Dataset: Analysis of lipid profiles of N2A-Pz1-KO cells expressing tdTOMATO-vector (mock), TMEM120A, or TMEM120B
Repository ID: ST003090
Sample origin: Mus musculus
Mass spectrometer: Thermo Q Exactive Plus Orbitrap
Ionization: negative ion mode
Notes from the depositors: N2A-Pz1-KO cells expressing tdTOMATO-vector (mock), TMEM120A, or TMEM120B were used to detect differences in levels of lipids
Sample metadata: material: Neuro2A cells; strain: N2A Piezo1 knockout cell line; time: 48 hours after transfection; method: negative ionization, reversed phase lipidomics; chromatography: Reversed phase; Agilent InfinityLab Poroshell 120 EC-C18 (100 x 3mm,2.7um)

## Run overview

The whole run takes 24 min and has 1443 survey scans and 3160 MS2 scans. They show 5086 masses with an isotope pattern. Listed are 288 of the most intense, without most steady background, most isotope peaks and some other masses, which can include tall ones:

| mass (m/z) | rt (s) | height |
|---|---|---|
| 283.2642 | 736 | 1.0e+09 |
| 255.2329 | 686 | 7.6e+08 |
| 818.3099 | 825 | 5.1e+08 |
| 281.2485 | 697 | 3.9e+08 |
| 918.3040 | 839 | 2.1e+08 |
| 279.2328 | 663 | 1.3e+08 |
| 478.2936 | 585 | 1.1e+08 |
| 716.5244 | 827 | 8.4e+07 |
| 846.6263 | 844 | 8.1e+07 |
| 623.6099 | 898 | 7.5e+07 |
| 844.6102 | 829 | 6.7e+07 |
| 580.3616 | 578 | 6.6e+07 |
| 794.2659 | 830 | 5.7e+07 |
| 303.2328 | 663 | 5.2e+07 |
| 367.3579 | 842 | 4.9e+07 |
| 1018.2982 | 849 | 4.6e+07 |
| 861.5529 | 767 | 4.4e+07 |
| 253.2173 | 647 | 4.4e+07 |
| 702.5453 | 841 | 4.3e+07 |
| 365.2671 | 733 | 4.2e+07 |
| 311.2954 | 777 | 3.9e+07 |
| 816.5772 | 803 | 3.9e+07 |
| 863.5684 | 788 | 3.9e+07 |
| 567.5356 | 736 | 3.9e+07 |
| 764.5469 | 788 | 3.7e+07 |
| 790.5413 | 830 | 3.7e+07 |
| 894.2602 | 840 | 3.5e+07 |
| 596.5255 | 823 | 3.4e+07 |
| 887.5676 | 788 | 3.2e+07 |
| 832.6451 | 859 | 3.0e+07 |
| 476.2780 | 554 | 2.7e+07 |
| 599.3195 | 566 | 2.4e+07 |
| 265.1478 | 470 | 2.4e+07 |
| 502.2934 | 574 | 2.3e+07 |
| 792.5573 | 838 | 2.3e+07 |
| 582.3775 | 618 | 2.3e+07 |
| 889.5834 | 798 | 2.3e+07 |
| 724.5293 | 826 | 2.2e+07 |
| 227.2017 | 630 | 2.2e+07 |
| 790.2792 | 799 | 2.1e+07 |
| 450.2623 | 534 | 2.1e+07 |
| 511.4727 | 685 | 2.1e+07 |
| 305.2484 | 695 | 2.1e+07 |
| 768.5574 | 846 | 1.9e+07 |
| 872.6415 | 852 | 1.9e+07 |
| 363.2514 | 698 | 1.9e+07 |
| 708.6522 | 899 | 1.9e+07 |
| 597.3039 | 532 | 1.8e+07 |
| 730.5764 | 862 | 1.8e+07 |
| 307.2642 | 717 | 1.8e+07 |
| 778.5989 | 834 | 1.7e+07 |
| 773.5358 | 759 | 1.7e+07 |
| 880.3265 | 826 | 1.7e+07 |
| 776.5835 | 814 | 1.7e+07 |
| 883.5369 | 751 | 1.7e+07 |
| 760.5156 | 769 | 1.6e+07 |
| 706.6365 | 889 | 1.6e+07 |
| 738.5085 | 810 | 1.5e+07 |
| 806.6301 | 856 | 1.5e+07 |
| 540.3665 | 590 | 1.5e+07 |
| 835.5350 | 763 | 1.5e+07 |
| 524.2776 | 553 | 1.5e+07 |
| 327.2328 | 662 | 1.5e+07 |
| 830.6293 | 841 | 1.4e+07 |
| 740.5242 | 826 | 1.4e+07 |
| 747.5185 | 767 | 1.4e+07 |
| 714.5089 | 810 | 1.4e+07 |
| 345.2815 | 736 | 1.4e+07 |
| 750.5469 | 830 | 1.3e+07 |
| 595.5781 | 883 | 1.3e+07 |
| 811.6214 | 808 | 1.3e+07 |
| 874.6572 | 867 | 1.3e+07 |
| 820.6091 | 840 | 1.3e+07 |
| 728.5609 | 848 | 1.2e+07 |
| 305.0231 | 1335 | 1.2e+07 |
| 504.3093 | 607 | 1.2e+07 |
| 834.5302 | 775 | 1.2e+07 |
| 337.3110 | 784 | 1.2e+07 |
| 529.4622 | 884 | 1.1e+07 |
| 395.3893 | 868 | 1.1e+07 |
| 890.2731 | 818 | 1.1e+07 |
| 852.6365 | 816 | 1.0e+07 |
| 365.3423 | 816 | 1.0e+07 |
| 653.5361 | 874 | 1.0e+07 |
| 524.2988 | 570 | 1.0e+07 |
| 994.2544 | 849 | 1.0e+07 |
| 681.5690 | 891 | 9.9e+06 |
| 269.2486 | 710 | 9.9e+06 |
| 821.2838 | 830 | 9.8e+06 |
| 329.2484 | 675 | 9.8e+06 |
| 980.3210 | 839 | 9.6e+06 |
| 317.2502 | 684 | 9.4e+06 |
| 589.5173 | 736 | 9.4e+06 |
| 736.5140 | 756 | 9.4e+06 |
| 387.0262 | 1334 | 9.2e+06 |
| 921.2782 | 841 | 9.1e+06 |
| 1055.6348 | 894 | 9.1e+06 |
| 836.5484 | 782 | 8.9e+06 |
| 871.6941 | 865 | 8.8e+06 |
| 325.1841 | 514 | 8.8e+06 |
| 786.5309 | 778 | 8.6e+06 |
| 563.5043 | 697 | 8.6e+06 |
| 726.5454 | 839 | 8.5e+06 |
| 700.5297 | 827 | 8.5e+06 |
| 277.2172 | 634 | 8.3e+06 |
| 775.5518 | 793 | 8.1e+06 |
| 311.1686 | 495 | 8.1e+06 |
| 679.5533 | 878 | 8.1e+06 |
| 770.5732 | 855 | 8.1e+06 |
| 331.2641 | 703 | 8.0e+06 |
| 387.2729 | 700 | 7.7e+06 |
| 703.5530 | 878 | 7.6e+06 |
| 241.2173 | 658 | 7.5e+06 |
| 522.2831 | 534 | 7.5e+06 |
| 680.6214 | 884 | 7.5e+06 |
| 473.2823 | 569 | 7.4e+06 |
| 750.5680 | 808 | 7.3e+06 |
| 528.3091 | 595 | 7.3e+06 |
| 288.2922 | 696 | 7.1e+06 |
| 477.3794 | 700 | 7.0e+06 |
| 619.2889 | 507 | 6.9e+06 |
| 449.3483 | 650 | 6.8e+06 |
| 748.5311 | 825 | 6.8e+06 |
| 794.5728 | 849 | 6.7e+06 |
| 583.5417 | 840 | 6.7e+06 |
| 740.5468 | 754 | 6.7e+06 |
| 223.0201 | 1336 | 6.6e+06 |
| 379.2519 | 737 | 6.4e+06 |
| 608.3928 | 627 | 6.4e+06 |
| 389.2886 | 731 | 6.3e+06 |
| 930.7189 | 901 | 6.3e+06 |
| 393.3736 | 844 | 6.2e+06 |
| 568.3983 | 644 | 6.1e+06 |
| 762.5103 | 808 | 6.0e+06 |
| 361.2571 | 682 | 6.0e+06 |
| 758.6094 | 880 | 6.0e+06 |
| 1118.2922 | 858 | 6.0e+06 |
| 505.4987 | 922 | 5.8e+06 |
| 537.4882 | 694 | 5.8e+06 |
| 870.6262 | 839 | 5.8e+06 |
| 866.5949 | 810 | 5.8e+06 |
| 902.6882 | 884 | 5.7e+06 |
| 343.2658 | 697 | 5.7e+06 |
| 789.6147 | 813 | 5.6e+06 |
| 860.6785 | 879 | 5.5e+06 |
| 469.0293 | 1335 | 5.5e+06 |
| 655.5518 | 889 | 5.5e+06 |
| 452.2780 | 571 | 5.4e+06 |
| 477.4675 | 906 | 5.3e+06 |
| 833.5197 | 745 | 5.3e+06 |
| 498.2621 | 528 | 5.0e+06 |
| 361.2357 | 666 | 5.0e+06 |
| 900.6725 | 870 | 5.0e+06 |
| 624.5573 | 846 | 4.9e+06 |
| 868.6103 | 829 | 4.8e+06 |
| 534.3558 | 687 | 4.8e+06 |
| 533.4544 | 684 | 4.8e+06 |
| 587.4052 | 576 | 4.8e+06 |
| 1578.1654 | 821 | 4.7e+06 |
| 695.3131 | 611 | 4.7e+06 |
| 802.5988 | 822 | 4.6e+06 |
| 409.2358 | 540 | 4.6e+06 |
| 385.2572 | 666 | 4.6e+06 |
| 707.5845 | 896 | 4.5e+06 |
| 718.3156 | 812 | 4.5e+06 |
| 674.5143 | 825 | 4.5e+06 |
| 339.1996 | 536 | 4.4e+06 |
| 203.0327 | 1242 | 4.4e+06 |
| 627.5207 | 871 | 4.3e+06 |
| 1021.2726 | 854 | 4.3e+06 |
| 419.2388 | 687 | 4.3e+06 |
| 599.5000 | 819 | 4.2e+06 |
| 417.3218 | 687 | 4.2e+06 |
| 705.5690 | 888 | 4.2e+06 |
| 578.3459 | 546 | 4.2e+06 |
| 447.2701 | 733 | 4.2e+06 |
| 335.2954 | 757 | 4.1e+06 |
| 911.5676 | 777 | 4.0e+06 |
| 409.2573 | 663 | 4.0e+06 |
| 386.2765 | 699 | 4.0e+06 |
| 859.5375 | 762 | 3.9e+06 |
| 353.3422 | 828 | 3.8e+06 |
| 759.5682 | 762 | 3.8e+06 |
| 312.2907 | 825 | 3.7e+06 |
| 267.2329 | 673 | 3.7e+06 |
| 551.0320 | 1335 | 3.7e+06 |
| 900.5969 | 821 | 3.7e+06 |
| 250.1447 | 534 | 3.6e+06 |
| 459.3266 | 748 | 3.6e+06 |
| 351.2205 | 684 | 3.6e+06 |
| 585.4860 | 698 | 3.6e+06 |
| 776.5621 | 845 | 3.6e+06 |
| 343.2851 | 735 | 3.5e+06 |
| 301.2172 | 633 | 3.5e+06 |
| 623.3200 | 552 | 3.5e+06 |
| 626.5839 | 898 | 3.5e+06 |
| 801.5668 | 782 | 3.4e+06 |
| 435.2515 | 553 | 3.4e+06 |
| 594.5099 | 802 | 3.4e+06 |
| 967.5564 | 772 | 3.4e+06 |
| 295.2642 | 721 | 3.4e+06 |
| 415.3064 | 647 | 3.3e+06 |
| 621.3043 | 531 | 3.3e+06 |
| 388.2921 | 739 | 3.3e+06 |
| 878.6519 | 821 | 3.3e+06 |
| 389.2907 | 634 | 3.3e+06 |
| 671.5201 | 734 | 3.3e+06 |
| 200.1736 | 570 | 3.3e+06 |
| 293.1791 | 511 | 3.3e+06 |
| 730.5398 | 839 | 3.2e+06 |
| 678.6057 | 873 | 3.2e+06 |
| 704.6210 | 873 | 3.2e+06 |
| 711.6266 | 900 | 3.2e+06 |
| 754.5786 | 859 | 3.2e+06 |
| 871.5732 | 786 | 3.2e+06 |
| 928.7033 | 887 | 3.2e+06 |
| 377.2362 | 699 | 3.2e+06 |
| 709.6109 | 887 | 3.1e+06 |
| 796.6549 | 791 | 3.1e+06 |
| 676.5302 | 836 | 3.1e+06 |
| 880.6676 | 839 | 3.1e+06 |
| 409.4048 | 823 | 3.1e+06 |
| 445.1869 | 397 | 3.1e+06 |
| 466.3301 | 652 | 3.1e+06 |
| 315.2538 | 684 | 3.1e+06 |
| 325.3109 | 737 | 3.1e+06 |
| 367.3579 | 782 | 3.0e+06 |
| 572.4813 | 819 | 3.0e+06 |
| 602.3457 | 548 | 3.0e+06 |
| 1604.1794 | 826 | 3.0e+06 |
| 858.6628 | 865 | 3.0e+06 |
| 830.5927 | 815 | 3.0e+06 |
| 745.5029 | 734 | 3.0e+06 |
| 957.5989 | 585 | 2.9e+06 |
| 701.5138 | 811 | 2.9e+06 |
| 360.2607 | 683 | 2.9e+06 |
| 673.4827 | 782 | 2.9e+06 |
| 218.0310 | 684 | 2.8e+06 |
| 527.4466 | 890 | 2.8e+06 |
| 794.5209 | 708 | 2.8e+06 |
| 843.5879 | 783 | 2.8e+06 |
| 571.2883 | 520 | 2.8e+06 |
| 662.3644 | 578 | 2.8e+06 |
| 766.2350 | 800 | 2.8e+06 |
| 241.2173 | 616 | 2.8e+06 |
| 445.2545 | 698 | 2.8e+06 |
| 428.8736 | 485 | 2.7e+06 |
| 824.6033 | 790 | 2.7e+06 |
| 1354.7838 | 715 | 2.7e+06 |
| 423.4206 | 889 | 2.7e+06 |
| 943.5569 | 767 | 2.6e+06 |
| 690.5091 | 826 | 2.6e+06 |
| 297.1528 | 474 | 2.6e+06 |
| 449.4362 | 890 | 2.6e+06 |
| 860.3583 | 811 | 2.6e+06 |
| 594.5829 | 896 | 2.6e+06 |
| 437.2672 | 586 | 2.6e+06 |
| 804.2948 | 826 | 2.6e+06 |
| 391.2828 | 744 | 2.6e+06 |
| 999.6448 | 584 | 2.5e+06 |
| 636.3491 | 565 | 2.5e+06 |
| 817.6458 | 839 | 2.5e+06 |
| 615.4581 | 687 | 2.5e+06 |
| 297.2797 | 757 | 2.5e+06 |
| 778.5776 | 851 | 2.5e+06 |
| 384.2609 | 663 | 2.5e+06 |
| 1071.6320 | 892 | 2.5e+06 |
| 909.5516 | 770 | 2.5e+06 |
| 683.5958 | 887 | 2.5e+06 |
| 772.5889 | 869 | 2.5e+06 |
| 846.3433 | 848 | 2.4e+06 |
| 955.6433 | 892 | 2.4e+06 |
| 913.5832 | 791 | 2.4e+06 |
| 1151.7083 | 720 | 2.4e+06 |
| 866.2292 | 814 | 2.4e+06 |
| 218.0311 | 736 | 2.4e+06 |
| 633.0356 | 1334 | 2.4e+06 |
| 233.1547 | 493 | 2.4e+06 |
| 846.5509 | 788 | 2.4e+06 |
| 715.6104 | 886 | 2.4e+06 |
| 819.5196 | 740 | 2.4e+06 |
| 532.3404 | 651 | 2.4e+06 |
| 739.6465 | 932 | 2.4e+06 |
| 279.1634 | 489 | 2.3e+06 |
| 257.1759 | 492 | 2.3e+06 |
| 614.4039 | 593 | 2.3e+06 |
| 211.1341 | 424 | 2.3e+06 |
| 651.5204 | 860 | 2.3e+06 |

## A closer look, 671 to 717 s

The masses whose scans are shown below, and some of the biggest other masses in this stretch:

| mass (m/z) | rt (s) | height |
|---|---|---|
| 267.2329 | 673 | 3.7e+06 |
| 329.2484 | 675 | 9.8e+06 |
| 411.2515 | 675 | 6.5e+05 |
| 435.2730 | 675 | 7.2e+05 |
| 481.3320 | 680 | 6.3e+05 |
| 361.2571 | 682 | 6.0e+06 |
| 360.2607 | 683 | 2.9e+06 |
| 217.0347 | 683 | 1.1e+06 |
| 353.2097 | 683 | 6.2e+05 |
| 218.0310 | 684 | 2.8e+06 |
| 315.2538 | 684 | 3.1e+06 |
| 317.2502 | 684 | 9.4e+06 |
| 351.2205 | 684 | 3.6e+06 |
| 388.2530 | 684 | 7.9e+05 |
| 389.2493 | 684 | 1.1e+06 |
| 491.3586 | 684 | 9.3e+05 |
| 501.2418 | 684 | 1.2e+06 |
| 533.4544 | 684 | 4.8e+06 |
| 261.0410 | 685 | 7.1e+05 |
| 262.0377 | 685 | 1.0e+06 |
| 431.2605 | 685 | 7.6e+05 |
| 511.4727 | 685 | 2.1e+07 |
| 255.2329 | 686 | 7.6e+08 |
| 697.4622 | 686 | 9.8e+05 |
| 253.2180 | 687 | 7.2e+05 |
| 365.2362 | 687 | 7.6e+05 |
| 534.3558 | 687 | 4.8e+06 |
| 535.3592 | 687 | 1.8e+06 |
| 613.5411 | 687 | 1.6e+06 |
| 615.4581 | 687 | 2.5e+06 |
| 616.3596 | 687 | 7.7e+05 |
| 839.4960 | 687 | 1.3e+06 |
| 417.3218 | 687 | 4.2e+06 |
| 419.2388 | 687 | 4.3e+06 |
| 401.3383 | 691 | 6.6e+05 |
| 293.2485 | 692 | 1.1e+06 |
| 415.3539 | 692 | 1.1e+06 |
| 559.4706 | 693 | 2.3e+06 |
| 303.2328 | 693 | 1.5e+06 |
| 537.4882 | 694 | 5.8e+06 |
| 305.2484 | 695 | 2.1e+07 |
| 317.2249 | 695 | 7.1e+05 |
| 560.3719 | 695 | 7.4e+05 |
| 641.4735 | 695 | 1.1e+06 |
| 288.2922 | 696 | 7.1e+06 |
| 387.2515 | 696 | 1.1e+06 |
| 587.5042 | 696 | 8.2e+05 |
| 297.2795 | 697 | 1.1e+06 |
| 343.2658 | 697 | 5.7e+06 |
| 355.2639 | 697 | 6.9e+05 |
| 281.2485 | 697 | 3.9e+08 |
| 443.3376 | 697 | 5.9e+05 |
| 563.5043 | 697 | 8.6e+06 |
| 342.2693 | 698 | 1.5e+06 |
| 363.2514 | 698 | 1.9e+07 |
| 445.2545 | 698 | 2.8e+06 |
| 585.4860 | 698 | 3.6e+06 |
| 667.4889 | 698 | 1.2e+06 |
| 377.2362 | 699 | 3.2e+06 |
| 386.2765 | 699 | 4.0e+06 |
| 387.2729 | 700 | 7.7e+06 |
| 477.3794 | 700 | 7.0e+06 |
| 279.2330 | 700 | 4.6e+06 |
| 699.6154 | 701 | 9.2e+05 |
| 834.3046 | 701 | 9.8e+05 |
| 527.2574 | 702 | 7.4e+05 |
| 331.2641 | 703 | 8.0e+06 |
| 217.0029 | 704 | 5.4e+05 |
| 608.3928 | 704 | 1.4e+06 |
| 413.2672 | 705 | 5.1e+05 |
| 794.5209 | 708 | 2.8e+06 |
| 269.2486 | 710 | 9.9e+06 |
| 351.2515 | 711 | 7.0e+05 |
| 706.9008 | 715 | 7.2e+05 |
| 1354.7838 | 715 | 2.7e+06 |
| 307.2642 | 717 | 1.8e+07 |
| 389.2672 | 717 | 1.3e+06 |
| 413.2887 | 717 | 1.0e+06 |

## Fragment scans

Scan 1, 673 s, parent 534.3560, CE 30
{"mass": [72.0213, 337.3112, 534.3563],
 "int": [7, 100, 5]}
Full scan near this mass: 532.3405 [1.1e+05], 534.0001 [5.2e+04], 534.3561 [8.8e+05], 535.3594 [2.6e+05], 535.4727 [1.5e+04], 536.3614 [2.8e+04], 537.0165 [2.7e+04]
Level 3: LPE 22:1 | C27H54NO7P | [M-H]-.
Fragment ions:
- 337.3112 C22H41O2- (C5H12NO5P lost)
- 534.3563 precursor

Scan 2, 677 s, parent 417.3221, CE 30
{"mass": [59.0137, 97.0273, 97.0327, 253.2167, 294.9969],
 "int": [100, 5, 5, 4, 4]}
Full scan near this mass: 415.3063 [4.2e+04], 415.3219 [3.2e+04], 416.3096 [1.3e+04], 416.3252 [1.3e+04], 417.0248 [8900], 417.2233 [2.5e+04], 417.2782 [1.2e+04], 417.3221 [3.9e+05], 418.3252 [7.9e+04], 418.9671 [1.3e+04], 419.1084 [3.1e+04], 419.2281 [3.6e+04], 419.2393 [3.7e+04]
Tentative composition C23H45O6-. Confidence 0.72.
Fragment ions:
- 59.0137 C2H3O2-
- 253.2167 C16H29O2- (C7H16O4 lost)

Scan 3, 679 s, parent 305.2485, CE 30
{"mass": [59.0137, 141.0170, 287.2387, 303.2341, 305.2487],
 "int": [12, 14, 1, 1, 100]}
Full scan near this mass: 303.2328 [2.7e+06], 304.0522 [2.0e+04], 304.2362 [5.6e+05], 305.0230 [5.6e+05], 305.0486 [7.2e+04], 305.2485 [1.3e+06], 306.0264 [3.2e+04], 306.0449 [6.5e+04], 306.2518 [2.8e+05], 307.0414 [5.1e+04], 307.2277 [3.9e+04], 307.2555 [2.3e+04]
Composition C20H33O2-; not identified further.

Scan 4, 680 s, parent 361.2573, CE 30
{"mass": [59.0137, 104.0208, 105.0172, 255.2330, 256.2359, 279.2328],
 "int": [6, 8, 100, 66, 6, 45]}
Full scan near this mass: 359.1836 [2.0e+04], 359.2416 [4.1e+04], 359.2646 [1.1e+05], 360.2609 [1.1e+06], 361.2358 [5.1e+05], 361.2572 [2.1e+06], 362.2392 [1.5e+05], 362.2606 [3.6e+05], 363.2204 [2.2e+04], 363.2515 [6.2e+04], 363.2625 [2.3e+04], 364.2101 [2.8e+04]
Tentative composition C19H37O6-. This ion alone may not settle the call. Confidence 0.89.
Fragment ions:
- 59.0137 C2H3O2-
- 255.2330 C16H31O2- (C3H6O4 lost)
- 279.2328 C18H31O2-

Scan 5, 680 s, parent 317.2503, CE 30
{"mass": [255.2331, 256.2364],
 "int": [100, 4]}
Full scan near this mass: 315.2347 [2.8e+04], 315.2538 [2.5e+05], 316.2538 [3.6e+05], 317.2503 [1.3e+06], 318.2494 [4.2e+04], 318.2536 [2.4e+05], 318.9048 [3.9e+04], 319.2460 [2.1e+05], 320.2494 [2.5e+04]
Tentative composition C18H35O4-. What was isolated is the M+2 isotope of that ion. Confidence 0.66.

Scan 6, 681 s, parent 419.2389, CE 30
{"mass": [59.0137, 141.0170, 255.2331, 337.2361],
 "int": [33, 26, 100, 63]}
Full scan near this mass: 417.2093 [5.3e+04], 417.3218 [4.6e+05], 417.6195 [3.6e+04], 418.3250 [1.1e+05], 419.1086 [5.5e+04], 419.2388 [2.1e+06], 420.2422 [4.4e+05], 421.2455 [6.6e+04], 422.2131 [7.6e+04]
Tentatively the lipid FA 20:3 (C20H34O2, [M+CF3COO]-). This ion alone may not settle the call. Confidence 0.64.
Fragment ions:
- 59.0137 C2H3O2-
- 255.2331 C16H31O2- (C6H3F3O2 lost)

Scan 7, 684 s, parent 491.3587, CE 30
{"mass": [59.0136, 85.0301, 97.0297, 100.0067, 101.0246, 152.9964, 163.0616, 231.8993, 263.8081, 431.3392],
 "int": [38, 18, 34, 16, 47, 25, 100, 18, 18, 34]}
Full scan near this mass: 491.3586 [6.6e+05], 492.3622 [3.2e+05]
Losses from the precursor: C2H4O2 to 431.3392. Low-mass fragments fit 101.0246 C4H5O3-, 85.0301 C4H5O2-, 59.0136 C2H3O2-. No confident formula. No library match.

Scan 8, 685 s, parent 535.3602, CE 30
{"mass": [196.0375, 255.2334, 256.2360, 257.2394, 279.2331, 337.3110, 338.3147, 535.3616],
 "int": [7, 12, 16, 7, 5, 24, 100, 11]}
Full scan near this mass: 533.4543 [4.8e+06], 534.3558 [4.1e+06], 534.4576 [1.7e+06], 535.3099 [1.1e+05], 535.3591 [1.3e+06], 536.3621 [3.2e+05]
Composition C27H53NO7P-; not identified further. What was isolated is the M+1 isotope of that ion.

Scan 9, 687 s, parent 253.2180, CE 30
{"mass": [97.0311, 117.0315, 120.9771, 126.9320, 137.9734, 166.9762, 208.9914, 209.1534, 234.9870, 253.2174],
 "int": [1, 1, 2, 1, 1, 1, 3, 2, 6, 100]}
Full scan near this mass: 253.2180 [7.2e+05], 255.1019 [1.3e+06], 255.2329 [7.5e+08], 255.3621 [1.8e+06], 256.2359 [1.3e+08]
Composition C16H29O2-; not identified further.

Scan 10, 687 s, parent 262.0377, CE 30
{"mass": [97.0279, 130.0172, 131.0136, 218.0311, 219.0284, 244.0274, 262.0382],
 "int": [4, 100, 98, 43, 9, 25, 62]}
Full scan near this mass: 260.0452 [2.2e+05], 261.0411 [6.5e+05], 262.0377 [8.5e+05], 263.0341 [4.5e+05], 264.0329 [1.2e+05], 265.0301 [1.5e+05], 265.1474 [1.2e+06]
Reads as metal adduct ion. Confidence 0.60.

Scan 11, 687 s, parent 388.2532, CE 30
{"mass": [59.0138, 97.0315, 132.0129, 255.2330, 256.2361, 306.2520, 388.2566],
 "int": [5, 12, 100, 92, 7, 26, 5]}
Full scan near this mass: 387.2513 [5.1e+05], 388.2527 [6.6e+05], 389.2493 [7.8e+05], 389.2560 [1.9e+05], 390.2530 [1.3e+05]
Candidate ion formulas, none certain: C20H38NO4S-, score 0.55. If right, neutral C20H39NO4S, [M-H]-. Assuming C20H38NO4S-: assigned ions: 255.2330 C16H31O2-, 132.0129 C4H6NO2S-, 59.0138 C2H3O2-. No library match.

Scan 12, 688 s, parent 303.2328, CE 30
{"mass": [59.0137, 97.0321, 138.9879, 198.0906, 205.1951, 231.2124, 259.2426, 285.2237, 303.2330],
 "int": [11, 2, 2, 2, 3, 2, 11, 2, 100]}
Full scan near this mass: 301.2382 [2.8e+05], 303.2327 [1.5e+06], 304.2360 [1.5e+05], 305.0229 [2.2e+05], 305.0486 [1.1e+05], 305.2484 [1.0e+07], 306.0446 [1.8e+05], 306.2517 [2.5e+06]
Likely formula C20H32O2 ([M-H]-, ion C20H31O2-). Confidence 0.95. Likely class: Fatty Acyls.
Fragment ions:
- 59.0137 C2H3O2-
- 205.1951 C15H25- (C5H6O2 lost)
- 231.2124 C17H27- (C3H4O2 lost)
- 259.2426 C19H31- (CO2 lost)
- 285.2237 C20H29O- (H2O lost)
- 303.2330 precursor

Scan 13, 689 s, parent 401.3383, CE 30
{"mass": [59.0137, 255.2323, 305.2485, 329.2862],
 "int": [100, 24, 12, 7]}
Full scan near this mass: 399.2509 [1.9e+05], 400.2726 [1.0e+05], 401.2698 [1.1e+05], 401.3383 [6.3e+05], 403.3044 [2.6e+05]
Low-mass fragments fit 59.0137 C2H3O2-. Candidate ion formulas, none certain: C22H45N2O4-, score 0.28. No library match.

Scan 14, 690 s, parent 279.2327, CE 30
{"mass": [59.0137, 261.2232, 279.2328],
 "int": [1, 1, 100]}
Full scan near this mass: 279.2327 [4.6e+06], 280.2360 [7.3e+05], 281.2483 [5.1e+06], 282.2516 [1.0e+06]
Likely the lipid FA 18:2 (C18H32O2, [M-H]-). Confidence 0.81.
Fragment ions:
- 59.0137 C2H3O2-
- 261.2232 C18H29O- (H2O lost)
- 279.2328 precursor

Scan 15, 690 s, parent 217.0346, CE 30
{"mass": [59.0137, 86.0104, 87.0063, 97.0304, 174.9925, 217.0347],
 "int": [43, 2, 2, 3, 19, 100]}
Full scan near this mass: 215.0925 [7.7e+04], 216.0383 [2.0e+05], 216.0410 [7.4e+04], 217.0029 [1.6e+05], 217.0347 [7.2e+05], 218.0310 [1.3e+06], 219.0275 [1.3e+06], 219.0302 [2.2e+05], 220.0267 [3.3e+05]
Low-mass fragments fit 97.0304 C5H5O2-, 59.0137 C2H3O2-. No confident formula. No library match.

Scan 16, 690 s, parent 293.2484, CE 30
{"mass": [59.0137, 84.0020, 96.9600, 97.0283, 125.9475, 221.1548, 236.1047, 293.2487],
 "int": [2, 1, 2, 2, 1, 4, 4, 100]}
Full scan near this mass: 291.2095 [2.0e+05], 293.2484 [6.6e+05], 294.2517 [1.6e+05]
Tentative composition C19H33O2-.

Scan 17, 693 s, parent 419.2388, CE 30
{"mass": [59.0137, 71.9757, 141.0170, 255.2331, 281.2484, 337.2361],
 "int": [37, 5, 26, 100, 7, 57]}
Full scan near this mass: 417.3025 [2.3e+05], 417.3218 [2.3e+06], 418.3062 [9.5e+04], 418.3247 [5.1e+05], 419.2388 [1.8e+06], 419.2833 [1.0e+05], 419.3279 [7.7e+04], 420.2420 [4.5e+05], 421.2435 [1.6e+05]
Tentatively the lipid FA 20:3 (C20H34O2, [M+CF3COO]-). This ion alone may not settle the call. Confidence 0.58.
Fragment ions:
- 59.0137 C2H3O2-
- 255.2331 C16H31O2- (C6H3F3O2 lost)

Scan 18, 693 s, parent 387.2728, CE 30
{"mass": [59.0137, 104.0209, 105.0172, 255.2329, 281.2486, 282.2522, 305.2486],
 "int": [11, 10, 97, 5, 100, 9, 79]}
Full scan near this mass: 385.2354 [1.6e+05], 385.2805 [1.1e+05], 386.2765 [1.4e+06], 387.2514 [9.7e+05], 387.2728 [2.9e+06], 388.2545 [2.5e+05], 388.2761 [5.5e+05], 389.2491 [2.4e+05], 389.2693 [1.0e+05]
Tentative composition C21H39O6-. This ion alone may not settle the call. Confidence 0.67.
Fragment ions:
- 59.0137 C2H3O2-
- 255.2329 C16H31O2- (C5H8O4 lost)
- 281.2486 C18H33O2- (C3H6O4 lost)
- 305.2486 C20H33O2-

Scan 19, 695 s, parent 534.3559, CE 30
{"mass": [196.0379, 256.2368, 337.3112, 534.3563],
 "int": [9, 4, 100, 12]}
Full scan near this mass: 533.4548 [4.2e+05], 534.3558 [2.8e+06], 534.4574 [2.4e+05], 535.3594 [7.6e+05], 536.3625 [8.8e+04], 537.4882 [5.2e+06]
Lipid: LPE 22:1 (C27H54NO7P, [M-H]-).
Fragment ions:
- 196.0379 C5H11NO5P-
- 337.3112 C22H41O2- (C5H12NO5P lost)
- 534.3563 precursor

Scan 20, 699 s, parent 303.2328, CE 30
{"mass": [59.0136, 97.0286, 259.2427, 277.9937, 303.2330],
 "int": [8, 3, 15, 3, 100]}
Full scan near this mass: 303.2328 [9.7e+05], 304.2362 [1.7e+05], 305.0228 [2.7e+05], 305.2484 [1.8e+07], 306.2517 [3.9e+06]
Likely formula C20H32O2 ([M-H]-, ion C20H31O2-). Confidence 0.94.
Fragment ions:
- 59.0136 C2H3O2-
- 97.0286 C5H5O2-
- 259.2427 C19H31- (CO2 lost)
- 303.2330 precursor

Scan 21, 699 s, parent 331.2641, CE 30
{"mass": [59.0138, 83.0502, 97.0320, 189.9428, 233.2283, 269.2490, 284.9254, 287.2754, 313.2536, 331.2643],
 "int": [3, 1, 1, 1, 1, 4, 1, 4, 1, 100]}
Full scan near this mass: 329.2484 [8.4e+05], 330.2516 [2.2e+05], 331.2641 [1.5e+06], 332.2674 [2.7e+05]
Composition C22H35O2-; not identified further. Confidence 1.00. Likely class: Fatty Acyls.
Fragment ions:
- 59.0138 C2H3O2-
- 83.0502 C5H7O-
- 233.2283 C17H29- (C5H6O2 lost)
- 287.2754 C21H35- (CO2 lost)
- 313.2536 C22H33O- (H2O lost)
- 331.2643 precursor

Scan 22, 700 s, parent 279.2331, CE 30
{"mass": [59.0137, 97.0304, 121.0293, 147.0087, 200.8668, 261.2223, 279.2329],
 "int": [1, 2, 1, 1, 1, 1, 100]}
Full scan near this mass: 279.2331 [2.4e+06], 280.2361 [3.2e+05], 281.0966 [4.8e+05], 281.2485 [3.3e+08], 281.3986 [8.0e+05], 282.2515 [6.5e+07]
Tentative composition C18H31O2-. Confidence 0.50.
Fragment ions:
- 59.0137 C2H3O2-
- 97.0304 C5H5O2- (C13H26 lost)
- 261.2223 C18H29O- (H2O lost)
- 279.2329 precursor

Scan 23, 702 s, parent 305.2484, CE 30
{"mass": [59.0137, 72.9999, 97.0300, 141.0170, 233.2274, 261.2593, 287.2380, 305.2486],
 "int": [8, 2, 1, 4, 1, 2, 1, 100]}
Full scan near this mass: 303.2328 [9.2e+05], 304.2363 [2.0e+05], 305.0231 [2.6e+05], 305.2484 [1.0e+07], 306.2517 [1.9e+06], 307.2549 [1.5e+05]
Tentatively the lipid FA 20:3 (C20H34O2, [M-H]-). Confidence 0.54.
Fragment ions:
- 59.0137 C2H3O2-
- 97.0300 C5H5O2-
- 233.2274 C17H29- (C3H4O2 lost)
- 261.2593 C19H33- (CO2 lost)
- 287.2380 C20H31O- (H2O lost)
- 305.2486 precursor

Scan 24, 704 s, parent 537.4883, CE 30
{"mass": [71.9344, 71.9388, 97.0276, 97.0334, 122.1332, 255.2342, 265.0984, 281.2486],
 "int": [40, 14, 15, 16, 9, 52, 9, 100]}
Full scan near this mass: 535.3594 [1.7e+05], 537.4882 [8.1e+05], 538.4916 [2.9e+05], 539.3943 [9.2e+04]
Tentative composition C34H65O4-. A better scan would help confirm this. Confidence 0.79.
Fragment ions:
- 255.2342 C16H31O2-
- 281.2486 C18H33O2-

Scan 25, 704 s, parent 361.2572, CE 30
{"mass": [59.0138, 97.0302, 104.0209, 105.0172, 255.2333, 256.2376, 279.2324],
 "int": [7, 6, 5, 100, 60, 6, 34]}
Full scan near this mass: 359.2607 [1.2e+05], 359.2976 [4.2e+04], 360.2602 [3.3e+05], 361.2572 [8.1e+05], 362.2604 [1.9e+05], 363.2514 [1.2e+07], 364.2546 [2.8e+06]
Low-mass fragments fit 97.0302 C5H5O2-, 59.0138 C2H3O2-. No confident formula. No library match.

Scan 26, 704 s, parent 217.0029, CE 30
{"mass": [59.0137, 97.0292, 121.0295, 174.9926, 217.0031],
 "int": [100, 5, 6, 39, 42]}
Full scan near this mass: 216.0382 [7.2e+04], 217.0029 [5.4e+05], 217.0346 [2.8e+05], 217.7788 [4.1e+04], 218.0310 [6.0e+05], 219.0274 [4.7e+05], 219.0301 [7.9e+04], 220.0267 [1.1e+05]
Losses from the precursor: C2H2O to 174.9926. Low-mass fragments fit 59.0137 C2H3O2-. No confident formula. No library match.

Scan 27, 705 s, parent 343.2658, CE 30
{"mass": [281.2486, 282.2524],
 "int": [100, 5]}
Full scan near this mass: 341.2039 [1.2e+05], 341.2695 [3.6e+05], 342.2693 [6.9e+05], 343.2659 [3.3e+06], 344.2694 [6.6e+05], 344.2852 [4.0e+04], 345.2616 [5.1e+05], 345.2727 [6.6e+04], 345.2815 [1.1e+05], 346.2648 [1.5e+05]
Tentative composition C20H37O4-. What was isolated is the M+2 isotope of that ion. Confidence 0.60.

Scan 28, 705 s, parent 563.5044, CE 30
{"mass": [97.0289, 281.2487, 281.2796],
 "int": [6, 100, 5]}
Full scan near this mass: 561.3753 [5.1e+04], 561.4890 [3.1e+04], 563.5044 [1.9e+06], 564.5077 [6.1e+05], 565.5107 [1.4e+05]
Composition C36H67O4-; not identified further. Confidence 0.98.
Fragment ions:
- 97.0289 C5H5O2-
- 281.2487 C18H33O2-

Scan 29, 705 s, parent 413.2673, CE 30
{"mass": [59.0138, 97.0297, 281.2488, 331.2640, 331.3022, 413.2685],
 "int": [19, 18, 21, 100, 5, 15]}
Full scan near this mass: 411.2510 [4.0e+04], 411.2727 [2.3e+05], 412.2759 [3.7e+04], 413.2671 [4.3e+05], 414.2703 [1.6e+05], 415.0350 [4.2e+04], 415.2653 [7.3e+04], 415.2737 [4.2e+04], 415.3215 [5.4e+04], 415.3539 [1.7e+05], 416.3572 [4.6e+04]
Low-mass fragments fit 59.0138 C2H3O2-. Candidate ion formulas, none certain: C26H37O4-, score 0.20. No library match.

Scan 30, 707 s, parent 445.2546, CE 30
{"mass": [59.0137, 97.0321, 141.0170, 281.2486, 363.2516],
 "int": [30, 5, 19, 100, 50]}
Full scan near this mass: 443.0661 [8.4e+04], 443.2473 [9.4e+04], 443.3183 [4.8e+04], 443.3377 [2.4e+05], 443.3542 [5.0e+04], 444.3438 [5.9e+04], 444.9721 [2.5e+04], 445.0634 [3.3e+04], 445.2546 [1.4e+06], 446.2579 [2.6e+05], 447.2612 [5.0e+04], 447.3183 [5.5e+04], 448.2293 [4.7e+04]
Tentatively the lipid FA 22:4 (C22H36O2, [M+CF3COO]-). This ion alone may not settle the call. Confidence 0.57.
Fragment ions:
- 59.0137 C2H3O2-
- 281.2486 C18H33O2- (C6H3F3O2 lost)

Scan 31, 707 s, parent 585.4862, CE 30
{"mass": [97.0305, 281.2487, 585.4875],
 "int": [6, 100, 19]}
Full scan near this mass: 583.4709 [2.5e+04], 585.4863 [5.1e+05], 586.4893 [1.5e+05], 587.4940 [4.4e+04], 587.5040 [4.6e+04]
Tentatively FAHFA 36:1, CCCCCCCCC=CCCCCCCCC(=O)OC(CCCCCCCCC)CCCCCCCC(=O)O or a related isomer (C36H68O4, [M+Na-2H]-). This ion alone may not settle the call. Confidence 0.67.
Fragment ions:
- 97.0305 C5H5O2-
- 281.2487 C18H33O2-
- 585.4875 precursor

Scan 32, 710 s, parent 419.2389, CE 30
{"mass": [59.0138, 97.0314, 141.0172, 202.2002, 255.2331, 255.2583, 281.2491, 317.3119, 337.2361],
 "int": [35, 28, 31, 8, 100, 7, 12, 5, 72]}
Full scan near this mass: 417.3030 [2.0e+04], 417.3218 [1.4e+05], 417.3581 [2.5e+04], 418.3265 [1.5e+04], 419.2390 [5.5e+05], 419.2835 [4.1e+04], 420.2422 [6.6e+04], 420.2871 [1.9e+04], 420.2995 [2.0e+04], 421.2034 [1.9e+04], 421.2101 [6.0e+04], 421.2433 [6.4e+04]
Tentatively the lipid FA 20:3 (C20H34O2, [M+CF3COO]-). This ion alone may not settle the call. Confidence 0.64.
Fragment ions:
- 59.0138 C2H3O2-
- 97.0314 C2H6FO3-
- 141.0172 C4H4F3O2-
- 255.2331 C16H31O2- (C6H3F3O2 lost)
- 281.2491 C18H33O2- (C4HF3O2 lost)

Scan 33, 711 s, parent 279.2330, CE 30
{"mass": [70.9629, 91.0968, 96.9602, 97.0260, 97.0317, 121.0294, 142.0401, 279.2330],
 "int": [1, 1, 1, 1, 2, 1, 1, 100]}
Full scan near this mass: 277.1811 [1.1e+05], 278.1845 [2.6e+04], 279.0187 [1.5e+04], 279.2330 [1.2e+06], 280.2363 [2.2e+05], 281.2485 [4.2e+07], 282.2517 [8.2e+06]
Tentative composition C18H31O2-. A better scan would help confirm this.

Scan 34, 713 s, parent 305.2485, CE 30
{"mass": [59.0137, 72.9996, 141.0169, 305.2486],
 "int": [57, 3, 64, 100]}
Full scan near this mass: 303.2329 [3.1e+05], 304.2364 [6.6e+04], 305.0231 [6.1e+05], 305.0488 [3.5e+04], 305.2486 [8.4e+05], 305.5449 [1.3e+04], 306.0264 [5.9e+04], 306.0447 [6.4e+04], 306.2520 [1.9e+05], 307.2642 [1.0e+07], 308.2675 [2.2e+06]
Composition C20H33O2-; not identified further. A better scan would help confirm this.

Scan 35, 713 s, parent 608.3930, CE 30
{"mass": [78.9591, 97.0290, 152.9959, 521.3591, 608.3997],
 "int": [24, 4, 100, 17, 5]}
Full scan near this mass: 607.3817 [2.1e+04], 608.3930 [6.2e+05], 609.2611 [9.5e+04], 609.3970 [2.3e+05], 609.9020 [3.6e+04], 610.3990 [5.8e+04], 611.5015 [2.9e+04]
Likely the lipid PS O-24:0 (C30H60NO9P, [M-H]-). Confidence 0.83.
Fragment ions:
- 78.9591 O3P-
- 97.0290 C5H5O2-
- 152.9959 C3H6O5P-
- 521.3591 C27H54O7P- (C3H5NO2 lost)
- 608.3997 precursor

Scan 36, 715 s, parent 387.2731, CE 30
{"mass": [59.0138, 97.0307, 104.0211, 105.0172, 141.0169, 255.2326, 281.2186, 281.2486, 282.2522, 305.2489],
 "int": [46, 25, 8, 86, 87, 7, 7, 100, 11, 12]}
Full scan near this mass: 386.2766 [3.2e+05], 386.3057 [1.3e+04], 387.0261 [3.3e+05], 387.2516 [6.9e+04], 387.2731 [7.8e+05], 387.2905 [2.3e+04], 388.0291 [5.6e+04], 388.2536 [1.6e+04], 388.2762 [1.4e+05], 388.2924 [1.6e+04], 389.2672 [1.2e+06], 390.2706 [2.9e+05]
Low-mass fragments fit 97.0307 C5H5O2-, 59.0138 C2H3O2-. No confident formula. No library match.

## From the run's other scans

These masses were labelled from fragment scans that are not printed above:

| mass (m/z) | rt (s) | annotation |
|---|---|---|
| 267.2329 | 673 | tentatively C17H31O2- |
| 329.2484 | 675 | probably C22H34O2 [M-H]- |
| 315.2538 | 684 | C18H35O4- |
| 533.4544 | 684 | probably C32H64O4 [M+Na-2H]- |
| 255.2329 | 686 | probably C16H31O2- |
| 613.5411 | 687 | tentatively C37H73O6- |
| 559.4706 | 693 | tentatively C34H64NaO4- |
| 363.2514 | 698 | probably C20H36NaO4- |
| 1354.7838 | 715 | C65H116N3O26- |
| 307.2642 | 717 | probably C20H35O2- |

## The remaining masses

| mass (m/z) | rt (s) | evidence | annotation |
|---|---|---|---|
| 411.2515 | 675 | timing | probably [M-H+CH3COONa]- of the molecule that gives 329.2484 (C22H34O2) |
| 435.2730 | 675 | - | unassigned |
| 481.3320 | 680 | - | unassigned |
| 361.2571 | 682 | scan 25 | unassigned |
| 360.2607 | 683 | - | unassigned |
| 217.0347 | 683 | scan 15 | unassigned |
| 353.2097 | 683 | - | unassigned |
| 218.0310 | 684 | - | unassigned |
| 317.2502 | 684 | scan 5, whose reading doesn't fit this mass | unassigned |
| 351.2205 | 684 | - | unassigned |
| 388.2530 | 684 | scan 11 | unassigned |
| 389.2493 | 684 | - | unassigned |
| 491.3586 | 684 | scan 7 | unassigned |
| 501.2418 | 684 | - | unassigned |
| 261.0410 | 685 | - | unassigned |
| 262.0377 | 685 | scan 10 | probably a metal adduct ion |
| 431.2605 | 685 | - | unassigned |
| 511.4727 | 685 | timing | probably [M-H]- of the molecule that gives 533.4544 (C32H64O4) |
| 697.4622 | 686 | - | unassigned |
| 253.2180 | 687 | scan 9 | probably C16H29O2- |
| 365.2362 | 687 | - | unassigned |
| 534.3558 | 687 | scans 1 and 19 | LPE 22:1, C27H54NO7P [M-H]- |
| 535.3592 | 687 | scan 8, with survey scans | probably an isotope peak of 534.3558 |
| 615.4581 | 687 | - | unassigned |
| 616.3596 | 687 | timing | probably [M-H+CH3COONa]- of the molecule that gives 534.3558 (LPE 22:1) |
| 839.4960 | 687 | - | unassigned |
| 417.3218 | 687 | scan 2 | tentatively C23H45O6- |
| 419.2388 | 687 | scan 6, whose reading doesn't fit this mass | unassigned |
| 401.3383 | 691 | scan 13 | unassigned |
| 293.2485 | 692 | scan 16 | tentatively C19H33O2- |
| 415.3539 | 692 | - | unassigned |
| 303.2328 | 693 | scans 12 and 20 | probably C20H32O2 [M-H]- |
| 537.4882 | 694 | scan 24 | tentatively C34H65O4- |
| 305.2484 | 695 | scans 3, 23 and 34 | tentatively FA 20:3, C20H34O2 [M-H]- |
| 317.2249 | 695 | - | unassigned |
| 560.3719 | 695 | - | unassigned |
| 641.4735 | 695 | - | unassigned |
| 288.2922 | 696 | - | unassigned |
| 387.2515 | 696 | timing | probably [M-H+CH3COONa]- of the molecule that gives 305.2484 (tentatively FA 20:3) |
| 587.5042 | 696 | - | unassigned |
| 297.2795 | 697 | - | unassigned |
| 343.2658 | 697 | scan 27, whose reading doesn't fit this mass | unassigned |
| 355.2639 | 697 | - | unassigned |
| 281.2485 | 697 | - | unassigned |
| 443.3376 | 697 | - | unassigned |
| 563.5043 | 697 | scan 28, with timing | probably [M-H]- of the molecule that gives 585.4860 (tentatively FAHFA 36:1 or an isomer) |
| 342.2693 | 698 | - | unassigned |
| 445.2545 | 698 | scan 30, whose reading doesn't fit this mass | unassigned |
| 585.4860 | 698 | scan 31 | tentatively FAHFA 36:1 or an isomer, C36H68O4 [M+Na-2H]- |
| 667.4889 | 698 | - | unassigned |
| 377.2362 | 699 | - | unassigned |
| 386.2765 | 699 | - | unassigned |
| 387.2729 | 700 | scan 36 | unassigned |
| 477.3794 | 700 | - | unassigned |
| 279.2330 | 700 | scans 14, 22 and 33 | likely FA 18:2, C18H32O2 [M-H]- |
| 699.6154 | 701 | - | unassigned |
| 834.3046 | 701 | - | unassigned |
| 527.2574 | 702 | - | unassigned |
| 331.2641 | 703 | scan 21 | C22H35O2- |
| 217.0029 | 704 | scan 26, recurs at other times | unassigned (perhaps background, or a peak's tail) |
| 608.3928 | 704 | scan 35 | likely PS O-24:0, C30H60NO9P [M-H]- |
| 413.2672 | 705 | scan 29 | unassigned |
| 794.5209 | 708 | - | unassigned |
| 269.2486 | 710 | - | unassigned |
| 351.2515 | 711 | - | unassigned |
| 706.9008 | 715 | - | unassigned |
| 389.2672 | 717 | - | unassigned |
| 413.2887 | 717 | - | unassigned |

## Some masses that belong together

- At 675 s, 2 masses probably come from one molecule, C22H34O2: 329.2484 [M-H]- and 411.2515 [M-H+CH3COONa]-.
- At 684 s, 2 masses probably come from one molecule, C32H64O4: 533.4544 [M+Na-2H]- and 511.4727 [M-H]-.
- At 687 s, 2 masses probably come from one molecule, LPE 22:1 (C27H54NO7P): 534.3558 [M-H]- and 616.3596 [M-H+CH3COONa]-.
- At 695 s, 2 masses probably come from one molecule, tentatively FA 20:3 (C20H34O2): 305.2484 [M-H]- and 387.2515 [M-H+CH3COONa]-.
- At 698 s, 2 masses probably come from one molecule, tentatively FAHFA 36:1 or an isomer (C36H68O4): 585.4860 [M+Na-2H]- and 563.5043 [M-H]-.